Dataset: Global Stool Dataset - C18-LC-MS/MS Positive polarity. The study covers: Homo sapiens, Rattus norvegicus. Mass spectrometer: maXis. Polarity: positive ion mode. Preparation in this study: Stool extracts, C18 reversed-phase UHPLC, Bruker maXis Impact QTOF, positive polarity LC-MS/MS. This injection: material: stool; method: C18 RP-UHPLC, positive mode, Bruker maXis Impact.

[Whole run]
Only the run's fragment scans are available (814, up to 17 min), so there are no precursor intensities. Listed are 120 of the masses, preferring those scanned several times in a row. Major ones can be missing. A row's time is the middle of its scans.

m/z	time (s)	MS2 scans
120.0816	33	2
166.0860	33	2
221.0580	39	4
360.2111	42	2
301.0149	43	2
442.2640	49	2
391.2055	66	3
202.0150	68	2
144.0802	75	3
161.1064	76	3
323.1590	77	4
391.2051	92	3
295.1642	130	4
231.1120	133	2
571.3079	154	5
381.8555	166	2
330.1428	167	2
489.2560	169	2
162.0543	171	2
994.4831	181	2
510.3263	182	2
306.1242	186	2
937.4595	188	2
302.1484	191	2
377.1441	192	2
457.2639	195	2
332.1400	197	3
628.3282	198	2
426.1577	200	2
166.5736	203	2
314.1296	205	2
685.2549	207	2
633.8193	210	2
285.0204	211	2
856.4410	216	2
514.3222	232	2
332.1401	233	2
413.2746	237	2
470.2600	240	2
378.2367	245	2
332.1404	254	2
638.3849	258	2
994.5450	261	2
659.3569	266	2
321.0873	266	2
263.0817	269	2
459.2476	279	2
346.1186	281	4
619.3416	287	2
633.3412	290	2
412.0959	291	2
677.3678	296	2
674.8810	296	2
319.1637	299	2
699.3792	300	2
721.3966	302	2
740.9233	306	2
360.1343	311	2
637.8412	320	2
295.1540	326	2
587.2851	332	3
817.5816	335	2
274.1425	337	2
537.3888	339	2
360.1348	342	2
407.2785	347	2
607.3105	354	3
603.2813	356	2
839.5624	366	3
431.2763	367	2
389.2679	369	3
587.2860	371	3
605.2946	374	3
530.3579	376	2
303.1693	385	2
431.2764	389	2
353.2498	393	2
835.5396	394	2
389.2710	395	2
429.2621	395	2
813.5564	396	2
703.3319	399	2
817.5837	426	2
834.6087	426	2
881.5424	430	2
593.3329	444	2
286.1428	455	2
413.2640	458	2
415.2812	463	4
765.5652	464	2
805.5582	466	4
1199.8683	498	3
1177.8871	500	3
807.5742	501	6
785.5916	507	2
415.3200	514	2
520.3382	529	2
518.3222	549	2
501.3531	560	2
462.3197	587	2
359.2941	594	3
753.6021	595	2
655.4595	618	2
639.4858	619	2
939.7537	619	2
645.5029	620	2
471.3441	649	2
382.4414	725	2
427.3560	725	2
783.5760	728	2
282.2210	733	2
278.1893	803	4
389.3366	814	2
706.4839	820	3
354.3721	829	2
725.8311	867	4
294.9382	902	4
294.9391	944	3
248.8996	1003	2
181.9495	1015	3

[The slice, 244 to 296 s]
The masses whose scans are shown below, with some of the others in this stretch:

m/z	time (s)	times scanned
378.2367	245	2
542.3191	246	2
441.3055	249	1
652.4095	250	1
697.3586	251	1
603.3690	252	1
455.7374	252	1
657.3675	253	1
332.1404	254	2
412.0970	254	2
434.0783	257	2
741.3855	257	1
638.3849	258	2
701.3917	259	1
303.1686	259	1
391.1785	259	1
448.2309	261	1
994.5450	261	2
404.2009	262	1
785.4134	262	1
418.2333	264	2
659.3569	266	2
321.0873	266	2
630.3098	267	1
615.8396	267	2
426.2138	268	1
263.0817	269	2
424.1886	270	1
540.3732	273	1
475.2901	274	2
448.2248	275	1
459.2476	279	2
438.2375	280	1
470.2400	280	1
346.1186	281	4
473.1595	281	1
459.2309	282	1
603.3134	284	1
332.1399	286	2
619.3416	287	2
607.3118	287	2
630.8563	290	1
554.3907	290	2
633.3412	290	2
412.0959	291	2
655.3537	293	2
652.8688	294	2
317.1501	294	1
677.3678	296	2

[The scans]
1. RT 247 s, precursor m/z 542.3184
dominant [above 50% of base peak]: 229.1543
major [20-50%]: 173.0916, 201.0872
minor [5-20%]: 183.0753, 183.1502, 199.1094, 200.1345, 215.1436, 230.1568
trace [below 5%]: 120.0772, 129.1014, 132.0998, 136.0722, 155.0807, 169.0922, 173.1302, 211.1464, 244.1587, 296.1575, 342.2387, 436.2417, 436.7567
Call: Fragment formulas: 229.1543 C11H21N2O3+, 211.1464 C16H19+, 183.0753 C8H11N2O3+, 173.0916 C7H13N2O3+. Likely formula C25H43N5O8 ([M+H]+, ion C25H44N5O8+). Likely class: Polypeptides.

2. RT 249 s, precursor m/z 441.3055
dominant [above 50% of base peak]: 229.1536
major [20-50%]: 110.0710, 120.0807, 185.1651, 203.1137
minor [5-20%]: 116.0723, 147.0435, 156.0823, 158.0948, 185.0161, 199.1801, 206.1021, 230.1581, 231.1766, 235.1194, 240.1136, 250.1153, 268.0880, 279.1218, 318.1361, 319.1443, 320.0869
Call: Fragments with one fitting formula: 158.0948 C11H12N+, 120.0807 C8H10N+.

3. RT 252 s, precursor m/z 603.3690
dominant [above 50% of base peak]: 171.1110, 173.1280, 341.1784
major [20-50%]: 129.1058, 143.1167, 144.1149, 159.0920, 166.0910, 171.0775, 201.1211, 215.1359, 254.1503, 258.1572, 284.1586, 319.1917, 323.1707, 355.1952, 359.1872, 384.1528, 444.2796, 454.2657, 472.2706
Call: Likely formula C27H50N6O9 ([M+H]+, ion C27H51N6O9+). This scan alone may not settle the call.

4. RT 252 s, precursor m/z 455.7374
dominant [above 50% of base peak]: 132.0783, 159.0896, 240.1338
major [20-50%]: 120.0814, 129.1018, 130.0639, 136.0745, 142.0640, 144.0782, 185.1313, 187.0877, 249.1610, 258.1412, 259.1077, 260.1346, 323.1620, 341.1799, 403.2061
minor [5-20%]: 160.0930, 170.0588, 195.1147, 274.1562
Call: Fragments with one fitting formula: 142.0640 C10H8N+, 130.0639 C9H8N+, 129.1018 C6H13N2O+.

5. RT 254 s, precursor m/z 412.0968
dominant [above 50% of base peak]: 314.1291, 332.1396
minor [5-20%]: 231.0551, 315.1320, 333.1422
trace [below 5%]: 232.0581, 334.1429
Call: Precursor loses SO3 to 332.1396. Fragments: 332.1396 C17H19FN3O3+, 314.1291 C17H17FN3O2+. Tentatively sulfociprofloxacin, O=C(O)c1cn(C2CC2)c2cc(N3CCN(S(=O)(=O)O)CC3)c(F)cc2c1=O (C17H18FN3O6S, [M+H]+). Likely class: Quinolines and derivatives.
Chance of each structure for C17H18FN3O6S [M+H]+:
  sulfociprofloxacin, O=C(O)c1cn(C2CC2)c2cc(N3CCN(S(=O)(=O)O)CC3)c(F)cc2c1=O: 69%
  none of these: 31%

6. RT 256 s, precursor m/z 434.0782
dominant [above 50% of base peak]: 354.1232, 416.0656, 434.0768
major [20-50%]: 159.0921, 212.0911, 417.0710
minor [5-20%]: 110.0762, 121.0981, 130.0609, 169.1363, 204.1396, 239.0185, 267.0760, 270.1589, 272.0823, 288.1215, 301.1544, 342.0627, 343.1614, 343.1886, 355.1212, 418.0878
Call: Elutes with scan 5, and together they fit one molecule, C17H18FN3O6S, as [M+H]+ there and [M+Na]+ here. The ion is then C17H18FN3NaO6S+.

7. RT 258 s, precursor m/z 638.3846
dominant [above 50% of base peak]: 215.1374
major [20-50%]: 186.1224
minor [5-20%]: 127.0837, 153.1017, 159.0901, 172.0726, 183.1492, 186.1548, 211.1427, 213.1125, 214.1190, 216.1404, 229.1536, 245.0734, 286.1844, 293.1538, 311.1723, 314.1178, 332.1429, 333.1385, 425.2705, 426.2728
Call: Likely formula C30H51N7O8 ([M+H]+, ion C30H52N7O8+). Likely class: Polypeptides. This scan alone may not settle the call.

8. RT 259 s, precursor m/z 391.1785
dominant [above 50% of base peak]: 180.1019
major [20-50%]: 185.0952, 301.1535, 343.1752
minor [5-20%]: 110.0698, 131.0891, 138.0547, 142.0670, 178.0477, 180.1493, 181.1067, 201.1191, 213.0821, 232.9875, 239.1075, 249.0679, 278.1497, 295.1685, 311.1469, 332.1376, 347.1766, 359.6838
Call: Precursor loses CH4S to 343.1752. Fragments with one fitting formula: 138.0547 C7H8NO2+.

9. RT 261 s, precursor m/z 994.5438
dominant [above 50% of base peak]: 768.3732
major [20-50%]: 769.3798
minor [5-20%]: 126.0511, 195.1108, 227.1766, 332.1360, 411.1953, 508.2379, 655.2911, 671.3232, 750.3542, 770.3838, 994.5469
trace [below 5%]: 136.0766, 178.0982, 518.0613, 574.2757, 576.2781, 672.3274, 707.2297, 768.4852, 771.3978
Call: Ion formula probably C46H76N9O15+.

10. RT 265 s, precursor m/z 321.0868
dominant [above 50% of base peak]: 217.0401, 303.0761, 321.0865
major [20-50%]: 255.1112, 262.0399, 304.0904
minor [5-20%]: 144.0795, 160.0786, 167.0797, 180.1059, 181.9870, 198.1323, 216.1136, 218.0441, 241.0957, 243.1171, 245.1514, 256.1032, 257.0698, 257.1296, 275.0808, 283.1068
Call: Precursor loses H2O to 303.0761, CH2O2 to 275.0808, CH2O2 + H2O to 257.0698. Tentatively O=C(O)CNc1cc2c(cc1F)c(=O)c(C(=O)O)cn2C1CC1 (C15H13FN2O5, [M+H]+). This scan alone may not settle the call.
Chance of each structure for C15H13FN2O5 [M+H]+:
  O=C(O)CNc1cc2c(cc1F)c(=O)c(C(=O)O)cn2C1CC1: 56%
  none of these: 44%

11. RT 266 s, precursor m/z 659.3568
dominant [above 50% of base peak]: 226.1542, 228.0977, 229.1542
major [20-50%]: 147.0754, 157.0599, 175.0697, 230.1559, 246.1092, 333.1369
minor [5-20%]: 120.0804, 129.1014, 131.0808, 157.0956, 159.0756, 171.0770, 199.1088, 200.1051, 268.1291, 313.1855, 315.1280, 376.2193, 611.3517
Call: Precursor loses CH4S to 611.3517. Fragments with one fitting formula: 157.0599 C6H9N2O3+, 147.0754 C5H11N2O3+, 131.0808 C5H11N2O2+, 120.0804 C8H10N+.

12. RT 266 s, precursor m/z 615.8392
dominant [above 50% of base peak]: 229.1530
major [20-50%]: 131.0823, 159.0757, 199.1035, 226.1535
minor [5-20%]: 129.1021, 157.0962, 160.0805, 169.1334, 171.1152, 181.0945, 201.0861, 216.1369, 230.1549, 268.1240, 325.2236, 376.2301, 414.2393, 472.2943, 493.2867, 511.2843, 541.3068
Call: Fragments with one fitting formula: 171.1152 C13H15+, 169.1334 C9H17N2O+, 129.1021 C6H13N2O+.

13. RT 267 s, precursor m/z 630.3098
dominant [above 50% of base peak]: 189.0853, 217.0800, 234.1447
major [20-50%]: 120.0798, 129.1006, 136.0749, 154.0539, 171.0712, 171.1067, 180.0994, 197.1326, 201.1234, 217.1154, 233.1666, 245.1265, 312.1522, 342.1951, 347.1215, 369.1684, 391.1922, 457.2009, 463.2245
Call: Fragments with one fitting formula: 120.0798 C8H10N+.

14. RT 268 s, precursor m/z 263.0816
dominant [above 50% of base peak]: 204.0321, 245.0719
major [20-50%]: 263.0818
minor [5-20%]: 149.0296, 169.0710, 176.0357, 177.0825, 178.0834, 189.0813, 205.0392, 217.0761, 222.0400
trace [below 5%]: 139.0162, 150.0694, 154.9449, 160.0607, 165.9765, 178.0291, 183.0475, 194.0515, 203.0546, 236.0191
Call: Peaks explained: 245.0719 C13H10FN2O2+, 205.0392 C10H6FN2O2+. Likely formula C13H11FN2O3 ([M+H]+, ion C13H12FN2O3+). Likely class: Quinolines and derivatives.
Chance of each structure for C13H11FN2O3 [M+H]+:
  Nc1cc2c(cc1F)c(=O)c(C(=O)O)cn2C1CC1: 38%
  none of these: 62%

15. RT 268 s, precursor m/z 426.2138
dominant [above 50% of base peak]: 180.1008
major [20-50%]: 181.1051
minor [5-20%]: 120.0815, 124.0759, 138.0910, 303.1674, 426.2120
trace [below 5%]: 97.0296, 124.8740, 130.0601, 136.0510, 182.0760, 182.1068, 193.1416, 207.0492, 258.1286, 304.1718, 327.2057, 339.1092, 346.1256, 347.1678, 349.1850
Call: Fragments with one fitting formula: 138.0910 C8H12NO+, 124.0759 C7H10NO+.

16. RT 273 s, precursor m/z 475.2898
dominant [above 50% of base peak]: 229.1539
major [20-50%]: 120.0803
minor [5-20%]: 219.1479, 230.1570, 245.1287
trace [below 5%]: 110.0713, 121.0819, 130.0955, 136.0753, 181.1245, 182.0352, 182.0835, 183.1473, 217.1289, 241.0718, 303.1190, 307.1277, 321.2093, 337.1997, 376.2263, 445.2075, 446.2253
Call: Likely formula C25H38N4O5 ([M+H]+, ion C25H39N4O5+).
Chance of each structure for C25H38N4O5 [M+H]+:
  CCC(C)C(NC(=O)C1CCCN1C(=O)C(Cc1ccccc1)NC(=O)C(N)C(C)C)C(=O)O (in silico): 12%
  CC(C)CC(NC(=O)C1CCCN1C(=O)C(Cc1ccccc1)NC(=O)C(N)C(C)C)C(=O)O (in silico): 5%
  none of these: 83%

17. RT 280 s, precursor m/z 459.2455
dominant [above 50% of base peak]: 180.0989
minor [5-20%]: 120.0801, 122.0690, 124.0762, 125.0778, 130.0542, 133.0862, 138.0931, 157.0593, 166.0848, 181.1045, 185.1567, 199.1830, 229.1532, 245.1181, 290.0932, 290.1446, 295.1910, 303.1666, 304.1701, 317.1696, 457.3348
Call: Fragments with one fitting formula: 157.0593 C6H9N2O3+, 133.0862 C6H13O3+, 120.0801 C8H10N+.

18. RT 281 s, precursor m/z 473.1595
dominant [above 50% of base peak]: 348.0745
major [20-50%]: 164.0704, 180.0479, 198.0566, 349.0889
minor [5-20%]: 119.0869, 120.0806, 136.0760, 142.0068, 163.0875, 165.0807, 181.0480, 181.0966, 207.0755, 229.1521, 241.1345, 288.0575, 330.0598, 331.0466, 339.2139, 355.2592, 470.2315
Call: Fragments with one fitting formula: 120.0806 C8H10N+.

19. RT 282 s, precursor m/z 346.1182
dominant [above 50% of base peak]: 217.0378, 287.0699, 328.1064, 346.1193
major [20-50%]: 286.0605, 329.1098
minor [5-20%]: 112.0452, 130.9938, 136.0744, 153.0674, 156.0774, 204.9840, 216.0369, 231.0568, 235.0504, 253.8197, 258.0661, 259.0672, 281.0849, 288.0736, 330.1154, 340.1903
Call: Precursor loses H2O to 328.1064. Assigned product ions: 328.1064 C17H15FN3O3+, 287.0699 C16H12FO4+, 286.0605 C14H9FN3O3+, 235.0504 C11H8FN2O3+. Tentatively 3-oxociprofloxacin, O=C1CN(c2cc3c(cc2F)c(=O)c(C(=O)O)cn3C2CC2)CCN1 (C17H16FN3O4, [M+H]+). Likely class: Quinolines and derivatives.
Chance of each structure for C17H16FN3O4 [M+H]+:
  3-oxociprofloxacin, O=C1CN(c2cc3c(cc2F)c(=O)c(C(=O)O)cn3C2CC2)CCN1: 67%
  none of these: 33%

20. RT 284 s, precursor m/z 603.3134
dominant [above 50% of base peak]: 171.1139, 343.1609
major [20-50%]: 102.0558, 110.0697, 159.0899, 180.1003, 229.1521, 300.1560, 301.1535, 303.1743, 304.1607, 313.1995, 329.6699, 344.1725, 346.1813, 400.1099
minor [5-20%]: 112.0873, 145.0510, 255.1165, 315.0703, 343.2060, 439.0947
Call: Likely formula C29H42N6O8 ([M+H]+, ion C29H43N6O8+). Likely class: Polypeptides. This scan alone may not settle the call.

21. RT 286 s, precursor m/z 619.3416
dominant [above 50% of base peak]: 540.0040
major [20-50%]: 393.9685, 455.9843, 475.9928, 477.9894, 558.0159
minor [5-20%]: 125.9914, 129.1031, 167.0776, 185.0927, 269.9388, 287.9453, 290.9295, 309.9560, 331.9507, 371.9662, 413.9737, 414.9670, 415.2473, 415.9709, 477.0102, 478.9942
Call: Ion formula probably C30H47N6O8+. This scan alone may not settle the call. Some main peaks are unassigned, so the spectrum may be mixed.

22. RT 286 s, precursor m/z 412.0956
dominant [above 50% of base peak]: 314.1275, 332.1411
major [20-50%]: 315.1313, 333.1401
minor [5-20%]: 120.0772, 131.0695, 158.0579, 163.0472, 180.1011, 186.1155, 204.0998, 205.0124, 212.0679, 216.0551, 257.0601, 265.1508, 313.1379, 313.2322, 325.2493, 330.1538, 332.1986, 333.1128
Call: Assigned ions: 314.1275 C17H17FN3O2+, 204.0998 C12H14NO2+, 131.0695 C6H11O3+. Ion formula probably C17H19FN3O6S+.

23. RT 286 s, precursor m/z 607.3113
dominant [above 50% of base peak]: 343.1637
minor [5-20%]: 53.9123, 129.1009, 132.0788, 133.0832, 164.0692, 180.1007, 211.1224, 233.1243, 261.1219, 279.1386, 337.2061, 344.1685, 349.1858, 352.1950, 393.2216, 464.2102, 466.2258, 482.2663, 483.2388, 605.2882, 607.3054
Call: Ion formula probably C33H43N4O7+. This scan alone may not settle the call.

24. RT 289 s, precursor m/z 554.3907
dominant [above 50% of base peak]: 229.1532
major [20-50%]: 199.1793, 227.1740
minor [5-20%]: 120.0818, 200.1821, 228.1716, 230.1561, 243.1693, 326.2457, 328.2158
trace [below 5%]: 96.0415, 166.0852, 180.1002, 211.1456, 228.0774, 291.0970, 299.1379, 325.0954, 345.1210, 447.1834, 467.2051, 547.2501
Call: Fragments: 328.2158 C11H30N5O6+, 243.1693 C12H23N2O3+, 229.1532 C11H21N2O3+, 227.1740 C12H23N2O2+, 199.1793 C11H23N2O+, 180.1002 C10H14NO2+. Ion formula probably C28H52N5O6+.

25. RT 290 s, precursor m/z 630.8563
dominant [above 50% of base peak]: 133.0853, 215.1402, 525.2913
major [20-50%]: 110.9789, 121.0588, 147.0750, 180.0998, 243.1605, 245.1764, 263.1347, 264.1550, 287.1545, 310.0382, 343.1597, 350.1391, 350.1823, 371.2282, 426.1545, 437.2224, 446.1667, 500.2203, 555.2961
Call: Fragments with one fitting formula: 147.0750 C5H11N2O3+.

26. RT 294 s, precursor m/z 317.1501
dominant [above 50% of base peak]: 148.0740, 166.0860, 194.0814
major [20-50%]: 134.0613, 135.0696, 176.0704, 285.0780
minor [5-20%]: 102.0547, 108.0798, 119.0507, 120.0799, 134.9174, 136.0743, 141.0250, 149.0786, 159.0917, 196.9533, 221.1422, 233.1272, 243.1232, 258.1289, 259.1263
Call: Ion formula C17H21N2O4+; adduct and structure open. This scan alone may not settle the call.

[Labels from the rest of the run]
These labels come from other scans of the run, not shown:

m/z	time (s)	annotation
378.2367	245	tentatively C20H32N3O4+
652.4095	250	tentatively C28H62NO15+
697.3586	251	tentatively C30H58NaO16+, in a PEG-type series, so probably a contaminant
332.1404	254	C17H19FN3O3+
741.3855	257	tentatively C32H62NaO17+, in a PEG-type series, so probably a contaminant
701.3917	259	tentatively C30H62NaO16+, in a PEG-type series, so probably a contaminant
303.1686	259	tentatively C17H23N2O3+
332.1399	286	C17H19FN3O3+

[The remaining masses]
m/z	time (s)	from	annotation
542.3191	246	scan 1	probably C25H43N5O8 [M+H]+
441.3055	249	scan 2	no label
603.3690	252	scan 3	probably C27H50N6O9 [M+H]+
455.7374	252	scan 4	no label
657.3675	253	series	likely an ethoxylated polymer, one of a series with steps of C2H4O
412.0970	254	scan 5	tentatively sulfociprofloxacin, C17H18FN3O6S [M+H]+
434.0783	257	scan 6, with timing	probably [M+Na]+ of the molecule that gives 412.0970 (tentatively sulfociprofloxacin)
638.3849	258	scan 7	probably C30H51N7O8 [M+H]+
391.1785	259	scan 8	no label
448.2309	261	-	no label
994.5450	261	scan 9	tentatively C46H76N9O15+
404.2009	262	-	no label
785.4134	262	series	likely an ethoxylated polymer, one of a series with steps of C2H4O
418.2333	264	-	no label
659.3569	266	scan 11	no label
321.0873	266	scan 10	tentatively O=C(O)CNc1cc2c(cc1F)c(=O)c(C(=O)O)cn2C1CC1, C15H13FN2O5 [M+H]+
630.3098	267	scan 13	no label
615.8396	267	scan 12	no label
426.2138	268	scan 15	no label
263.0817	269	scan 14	probably C13H11FN2O3 [M+H]+
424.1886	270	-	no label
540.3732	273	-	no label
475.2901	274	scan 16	probably C25H38N4O5 [M+H]+
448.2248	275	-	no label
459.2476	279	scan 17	no label
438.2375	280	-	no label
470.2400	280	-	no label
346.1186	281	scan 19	tentatively 3-oxociprofloxacin, C17H16FN3O4 [M+H]+
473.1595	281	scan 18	no label
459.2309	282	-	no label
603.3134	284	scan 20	probably C29H42N6O8 [M+H]+
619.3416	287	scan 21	tentatively C30H47N6O8+ (the spectrum may be mixed)
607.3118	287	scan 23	tentatively C33H43N4O7+
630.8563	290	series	likely an ethoxylated polymer, one of a series with steps of C2H4O
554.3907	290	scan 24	tentatively C28H52N5O6+
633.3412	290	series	likely an ethoxylated polymer, one of a series with steps of C2H4O
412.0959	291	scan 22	tentatively C17H19FN3O6S+
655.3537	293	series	likely an ethoxylated polymer, one of a series with steps of C2H4O
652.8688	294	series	likely an ethoxylated polymer, one of a series with steps of C2H4O
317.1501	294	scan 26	probably C17H21N2O4+
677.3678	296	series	likely an ethoxylated polymer, one of a series with steps of C2H4O

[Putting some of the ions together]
- At 254 s, 2 masses probably come from one molecule, tentatively sulfociprofloxacin (C17H18FN3O6S): 412.0970 [M+H]+ and 434.0783 [M+Na]+.